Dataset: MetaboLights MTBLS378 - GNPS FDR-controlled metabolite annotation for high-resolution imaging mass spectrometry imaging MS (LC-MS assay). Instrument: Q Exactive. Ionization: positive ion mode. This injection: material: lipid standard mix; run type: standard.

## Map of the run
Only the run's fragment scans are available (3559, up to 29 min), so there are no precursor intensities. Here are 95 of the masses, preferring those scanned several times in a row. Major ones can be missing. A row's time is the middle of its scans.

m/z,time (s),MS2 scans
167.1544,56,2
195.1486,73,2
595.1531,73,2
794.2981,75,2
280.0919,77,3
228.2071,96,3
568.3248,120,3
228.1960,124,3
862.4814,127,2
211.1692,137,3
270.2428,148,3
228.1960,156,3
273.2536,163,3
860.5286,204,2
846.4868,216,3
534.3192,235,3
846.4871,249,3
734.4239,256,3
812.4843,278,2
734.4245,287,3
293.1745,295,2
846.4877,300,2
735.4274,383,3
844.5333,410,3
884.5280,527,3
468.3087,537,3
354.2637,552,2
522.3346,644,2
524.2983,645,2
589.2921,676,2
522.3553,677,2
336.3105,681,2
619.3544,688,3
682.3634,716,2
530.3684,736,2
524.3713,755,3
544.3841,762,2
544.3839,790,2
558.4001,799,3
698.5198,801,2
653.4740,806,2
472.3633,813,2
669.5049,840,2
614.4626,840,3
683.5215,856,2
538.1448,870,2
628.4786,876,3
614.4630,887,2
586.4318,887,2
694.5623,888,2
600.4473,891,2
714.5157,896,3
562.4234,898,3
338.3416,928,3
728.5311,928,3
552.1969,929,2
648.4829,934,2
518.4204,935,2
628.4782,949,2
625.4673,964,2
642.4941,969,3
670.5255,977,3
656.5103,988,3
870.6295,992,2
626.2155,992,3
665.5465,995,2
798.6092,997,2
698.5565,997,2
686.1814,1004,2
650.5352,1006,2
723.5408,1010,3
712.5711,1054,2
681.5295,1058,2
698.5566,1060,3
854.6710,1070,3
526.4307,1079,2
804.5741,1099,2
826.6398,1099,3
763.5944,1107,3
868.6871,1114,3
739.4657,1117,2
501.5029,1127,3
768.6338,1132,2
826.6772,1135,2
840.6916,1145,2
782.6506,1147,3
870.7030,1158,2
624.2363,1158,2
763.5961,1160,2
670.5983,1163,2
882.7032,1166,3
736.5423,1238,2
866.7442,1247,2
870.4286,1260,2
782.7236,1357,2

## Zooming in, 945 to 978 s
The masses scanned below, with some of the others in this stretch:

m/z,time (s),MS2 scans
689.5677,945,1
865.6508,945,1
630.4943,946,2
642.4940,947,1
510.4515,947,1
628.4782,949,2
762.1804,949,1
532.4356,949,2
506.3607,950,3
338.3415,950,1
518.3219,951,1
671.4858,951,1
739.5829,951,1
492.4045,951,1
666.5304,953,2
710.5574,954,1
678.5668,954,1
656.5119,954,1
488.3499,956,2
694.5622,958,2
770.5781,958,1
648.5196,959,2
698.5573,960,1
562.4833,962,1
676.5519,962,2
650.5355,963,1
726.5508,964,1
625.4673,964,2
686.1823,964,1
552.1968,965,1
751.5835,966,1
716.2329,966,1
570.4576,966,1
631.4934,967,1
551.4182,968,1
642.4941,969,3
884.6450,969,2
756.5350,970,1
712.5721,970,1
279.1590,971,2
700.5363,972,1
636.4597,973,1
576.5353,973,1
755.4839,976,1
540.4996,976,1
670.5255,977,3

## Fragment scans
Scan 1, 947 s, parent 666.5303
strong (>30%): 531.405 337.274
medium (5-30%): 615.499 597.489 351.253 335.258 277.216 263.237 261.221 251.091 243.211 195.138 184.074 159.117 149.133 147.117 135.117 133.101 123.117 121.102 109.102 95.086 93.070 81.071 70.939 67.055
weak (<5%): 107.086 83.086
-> Best ion formula, uncertain: C39H72NO7+.
Assigned peaks: 67.055 C5H7+ | 81.071 C6H9+ | 83.086 C6H11+ | 93.070 C7H9+ | 95.086 C7H11+ | 107.086 C8H11+ | 109.102 C8H13+ | 121.102 C9H13+ | 123.117 C9H15+ | 133.101 C10H13+ | 135.117 C10H15+ | 147.117 C11H15+ | 149.133 C11H17+ | 159.117 C12H15+ | 195.138 C12H19O2+ | 243.211 C18H27+ | 251.091 C13H15O5+ | 261.221 C18H29O+ | 263.237 C18H31O+ | 277.216 C18H29O2+ | 335.258 C21H35O3+ | 337.274 C21H37O3+ | 351.253 C21H35O4+

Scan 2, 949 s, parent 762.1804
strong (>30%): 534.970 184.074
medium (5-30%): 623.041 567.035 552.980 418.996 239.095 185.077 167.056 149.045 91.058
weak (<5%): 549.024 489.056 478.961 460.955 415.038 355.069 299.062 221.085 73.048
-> Likely siloxane background ion. A better scan would help confirm this.

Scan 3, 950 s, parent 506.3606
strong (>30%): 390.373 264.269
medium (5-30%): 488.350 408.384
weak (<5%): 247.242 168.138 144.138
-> Likely the lipid CerP 26:1;O2 (C26H52NO6P, [M+H]+).
Assigned peaks: 264.269 C18H34N+ | 408.384 C26H50NO2+ | 488.350 C26H51NO5P+

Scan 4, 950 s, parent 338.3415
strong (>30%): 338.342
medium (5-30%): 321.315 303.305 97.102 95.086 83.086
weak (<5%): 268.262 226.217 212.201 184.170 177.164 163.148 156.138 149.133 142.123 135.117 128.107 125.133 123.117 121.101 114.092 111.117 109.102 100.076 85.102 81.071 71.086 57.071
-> Ion C22H44NO+, likely [M+H]+ of C22H43NO; structure open. Class: Fatty Acyls.
Assigned peaks: 57.071 C4H9+ | 71.086 C5H11+ | 81.071 C6H9+ | 83.086 C6H11+ | 85.102 C6H13+ | 95.086 C7H11+ | 97.102 C7H13+ | 100.076 C5H10NO+ | 109.102 C8H13+ | 111.117 C8H15+ | 114.092 C6H12NO+ | 121.101 C9H13+ | 123.117 C9H15+ | 125.133 C9H17+ | 128.107 C7H14NO+ | 135.117 C10H15+ | 142.123 C8H16NO+ | 149.133 C11H17+ | 156.138 C9H18NO+ | 163.148 C12H19+ | 177.164 C13H21+ | 184.170 C11H22NO+ | 212.201 C13H26NO+ | 226.217 C14H28NO+ | 303.305 C22H39+ | 321.315 C22H41O+ | 338.342 C22H44NO+ (precursor)

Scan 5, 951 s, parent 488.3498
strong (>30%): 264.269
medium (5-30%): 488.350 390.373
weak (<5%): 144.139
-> Likely the lipid CerP 26:1;O2 (C26H52NO6P, [M+H-H2O]+).
Assigned peaks: 264.269 C18H34N+ | 390.373 C26H48NO+ | 488.350 C26H51NO5P+ (precursor)

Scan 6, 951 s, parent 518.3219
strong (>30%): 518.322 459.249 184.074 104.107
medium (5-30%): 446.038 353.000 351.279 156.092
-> [M+Na]+ of LPC 16:0, C24H50NO7P.
Assigned peaks: 104.107 C5H14NO+ | 459.249 C21H41NaO7P+ | 518.322 C24H50NNaO7P+ (precursor)

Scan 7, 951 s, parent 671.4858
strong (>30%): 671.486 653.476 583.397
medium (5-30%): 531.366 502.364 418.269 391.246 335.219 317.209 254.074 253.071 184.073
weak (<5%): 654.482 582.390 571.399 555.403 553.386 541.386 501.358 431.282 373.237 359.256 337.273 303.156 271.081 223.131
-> Best ion formula, uncertain: C39H68NaO7+.
Assigned peaks: 223.131 C11H20NaO3+ | 253.071 C12H13O6+ | 317.209 C18H30NaO3+ | 335.219 C18H32NaO4+ | 391.246 C21H36NaO5+ | 418.269 C23H39NaO5+• | 531.366 C30H52NaO6+ | 553.386 C33H54NaO5+ | 571.399 C33H56NaO6+ | 583.397 C34H56NaO6+ | 653.476 C39H66NaO6+ | 671.486 C39H68NaO7+ (precursor)

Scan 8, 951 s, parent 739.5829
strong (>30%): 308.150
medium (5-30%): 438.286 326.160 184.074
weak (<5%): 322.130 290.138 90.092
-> Candidate ion formulas, none certain: C42H79N2O8+, score 0.58. If C42H79N2O8+: peaks explained: 438.286 C24H40NO6+, 326.160 C16H24NO6+, 308.150 C16H22NO5+.

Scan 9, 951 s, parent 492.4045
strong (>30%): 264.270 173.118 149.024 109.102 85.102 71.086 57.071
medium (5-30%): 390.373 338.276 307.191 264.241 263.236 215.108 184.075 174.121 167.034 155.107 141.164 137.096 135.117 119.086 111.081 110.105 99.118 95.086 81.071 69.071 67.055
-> Best ion formula, uncertain: C30H54NO4+.
Assigned peaks: 57.071 C4H9+ | 67.055 C5H7+ | 69.071 C5H9+ | 71.086 C5H11+ | 81.071 C6H9+ | 85.102 C6H13+ | 95.086 C7H11+ | 99.118 C7H15+ | 109.102 C8H13+ | 111.081 C7H11O+ | 119.086 C9H11+ | 135.117 C10H15+ | 137.096 C9H13O+ | 141.164 C10H21+ | 149.024 C8H5O3+ | 155.107 C9H15O2+ | 167.034 C8H7O4+ | 173.118 C9H17O3+ | 215.108 C14H15O2+ | 264.270 C18H34N+ | 307.191 C18H27O4+ | 390.373 C26H48NO+

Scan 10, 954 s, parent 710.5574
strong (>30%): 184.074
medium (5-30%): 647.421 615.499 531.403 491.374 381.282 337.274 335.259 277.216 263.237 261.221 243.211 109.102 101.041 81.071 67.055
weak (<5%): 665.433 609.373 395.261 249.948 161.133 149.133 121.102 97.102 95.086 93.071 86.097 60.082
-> Low-mass fragments fit 109.102 C8H13+, 81.071 C6H9+.

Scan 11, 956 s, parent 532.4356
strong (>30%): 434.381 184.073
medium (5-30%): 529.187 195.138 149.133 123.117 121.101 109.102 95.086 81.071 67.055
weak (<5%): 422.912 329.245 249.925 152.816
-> Low-mass fragments fit 149.133 C11H17+, 123.117 C9H15+, 121.101 C9H13+, 95.086 C7H11+, 67.055 C5H7+.

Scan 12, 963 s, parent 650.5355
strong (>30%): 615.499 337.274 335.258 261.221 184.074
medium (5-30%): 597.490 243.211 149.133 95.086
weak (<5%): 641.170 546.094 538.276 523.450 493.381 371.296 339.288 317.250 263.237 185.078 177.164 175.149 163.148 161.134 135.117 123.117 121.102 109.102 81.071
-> Precursor loses H2O + NH3 to 615.499. Candidate ion formulas, none certain: C39H72NO6+, score 0.87. The first would be C39H68O6 as [M+NH4]+. If C39H72NO6+: assigned ions: 615.499 C39H67O5+, 597.490 C39H65O4+, 337.274 C21H37O3+, 335.258 C21H35O3+, 261.221 C18H29O+, 243.211 C18H27+, 163.148 C12H19+, 149.133 C11H17+, 95.086 C7H11+.

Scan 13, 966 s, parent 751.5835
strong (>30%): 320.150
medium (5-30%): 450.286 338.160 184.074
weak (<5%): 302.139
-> Candidate ion formulas, none certain: C43H79N2O8+, score 0.76. If C43H79N2O8+: fragments: 450.286 C25H40NO6+, 338.160 C17H24NO6+, 320.150 C17H22NO5+, 302.139 C17H20NO4+.

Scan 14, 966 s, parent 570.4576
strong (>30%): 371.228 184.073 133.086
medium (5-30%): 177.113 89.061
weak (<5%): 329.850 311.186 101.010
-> Low-mass fragments fit 133.086 C6H13O3+, 89.061 C4H9O2+. Often a marker: 133.086 (polyethylene glycol unit), 89.061 (polyethylene glycol unit); isomers are possible.

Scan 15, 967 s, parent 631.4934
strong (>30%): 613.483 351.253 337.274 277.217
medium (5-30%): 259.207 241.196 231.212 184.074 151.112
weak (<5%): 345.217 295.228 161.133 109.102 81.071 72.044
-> Best ion formula, uncertain: C39H67O6+. This ion alone may not settle the call.
Assigned peaks: 151.112 C10H15O+ | 161.133 C12H17+ | 231.212 C17H27+ | 241.196 C18H25+ | 259.207 C18H27O+ | 277.217 C18H29O2+ | 337.274 C21H37O3+ | 351.253 C21H35O4+ | 613.483 C39H65O5+

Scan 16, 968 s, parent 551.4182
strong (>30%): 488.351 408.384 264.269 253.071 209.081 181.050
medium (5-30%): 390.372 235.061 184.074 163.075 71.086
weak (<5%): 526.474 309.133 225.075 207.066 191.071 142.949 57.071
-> Candidate ion formulas, none certain: C28H60N2O6P+, score 0.38.

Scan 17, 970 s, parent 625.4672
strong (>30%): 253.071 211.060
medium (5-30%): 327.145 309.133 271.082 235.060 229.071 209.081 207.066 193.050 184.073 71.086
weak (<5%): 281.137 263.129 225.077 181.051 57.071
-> Best ion formula, uncertain: C36H65O8+.
Assigned peaks: 71.086 C5H11+ | 181.051 C9H9O4+ | 193.050 C10H9O4+ | 207.066 C11H11O4+ | 209.081 C11H13O4+ | 211.060 C10H11O5+ | 225.077 C11H13O5+ | 229.071 C10H13O6+ | 235.060 C12H11O5+ | 253.071 C12H13O6+ | 263.129 C15H19O4+ | 271.082 C12H15O7+ | 309.133 C16H21O6+ | 327.145 C16H23O7+

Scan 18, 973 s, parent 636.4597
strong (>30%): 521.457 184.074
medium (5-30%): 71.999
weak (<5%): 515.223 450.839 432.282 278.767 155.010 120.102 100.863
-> [M+H]+ of PC 25:0, C33H66NO8P (rule-based lipid annotation).

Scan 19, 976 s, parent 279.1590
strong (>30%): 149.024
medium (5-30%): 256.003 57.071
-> [M+H]+ of C16H22O4; a weak lead is Dibutyl phthalate, CCCCOC(=O)c1ccccc1C(=O)OCCCC or something close to it. Class: Benzene and substituted derivatives. A better scan would help confirm this.
Assigned peaks: 57.071 C4H9+ | 149.024 C8H5O3+

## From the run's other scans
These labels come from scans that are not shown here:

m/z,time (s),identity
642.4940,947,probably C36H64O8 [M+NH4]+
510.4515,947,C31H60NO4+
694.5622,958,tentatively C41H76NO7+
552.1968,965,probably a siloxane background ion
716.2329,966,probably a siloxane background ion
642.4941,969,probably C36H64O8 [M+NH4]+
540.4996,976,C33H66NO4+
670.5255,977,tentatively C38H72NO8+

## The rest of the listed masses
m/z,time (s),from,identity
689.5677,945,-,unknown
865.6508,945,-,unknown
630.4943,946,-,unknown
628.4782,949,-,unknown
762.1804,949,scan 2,probably a siloxane background ion
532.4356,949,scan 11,unknown
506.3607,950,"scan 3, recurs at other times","likely CerP 26:1;O2, C26H52NO6P [M+H]+, often an added standard (perhaps background, or a peak's tail)"
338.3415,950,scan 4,probably C22H43NO [M+H]+
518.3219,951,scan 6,"LPC 16:0, C24H50NO7P [M+Na]+"
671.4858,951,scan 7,tentatively C39H68NaO7+
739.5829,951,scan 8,unknown
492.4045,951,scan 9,tentatively C30H54NO4+
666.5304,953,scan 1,tentatively C39H72NO7+
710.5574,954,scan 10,unknown
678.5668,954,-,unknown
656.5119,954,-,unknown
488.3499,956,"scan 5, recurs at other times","likely CerP 26:1;O2, C26H52NO6P [M+H-H2O]+, often an added standard (perhaps background, or a peak's tail)"
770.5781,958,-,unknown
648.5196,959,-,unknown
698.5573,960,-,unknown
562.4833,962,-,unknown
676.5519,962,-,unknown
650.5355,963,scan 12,unknown
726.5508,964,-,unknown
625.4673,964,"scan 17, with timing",probably [M+H]+ of the molecule that gives 642.4941 (C36H64O8)
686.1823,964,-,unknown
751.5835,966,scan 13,unknown
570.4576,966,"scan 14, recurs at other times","unknown (perhaps background, or a peak's tail)"
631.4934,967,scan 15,tentatively C39H67O6+
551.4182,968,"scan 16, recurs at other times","unknown (perhaps background, or a peak's tail)"
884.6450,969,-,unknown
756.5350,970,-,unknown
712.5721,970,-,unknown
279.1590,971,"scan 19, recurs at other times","tentatively Dibutyl phthalate or an isomer, C16H22O4 [M+H]+, usually a lab contaminant (perhaps background, or a peak's tail)"
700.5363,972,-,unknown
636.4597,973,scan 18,"PC 25:0, C33H66NO8P [M+H]+"
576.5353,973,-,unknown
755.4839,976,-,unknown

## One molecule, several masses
- At 969 s, 2 masses probably come from one molecule, C36H64O8: 642.4941 [M+NH4]+ and 625.4673 [M+H]+.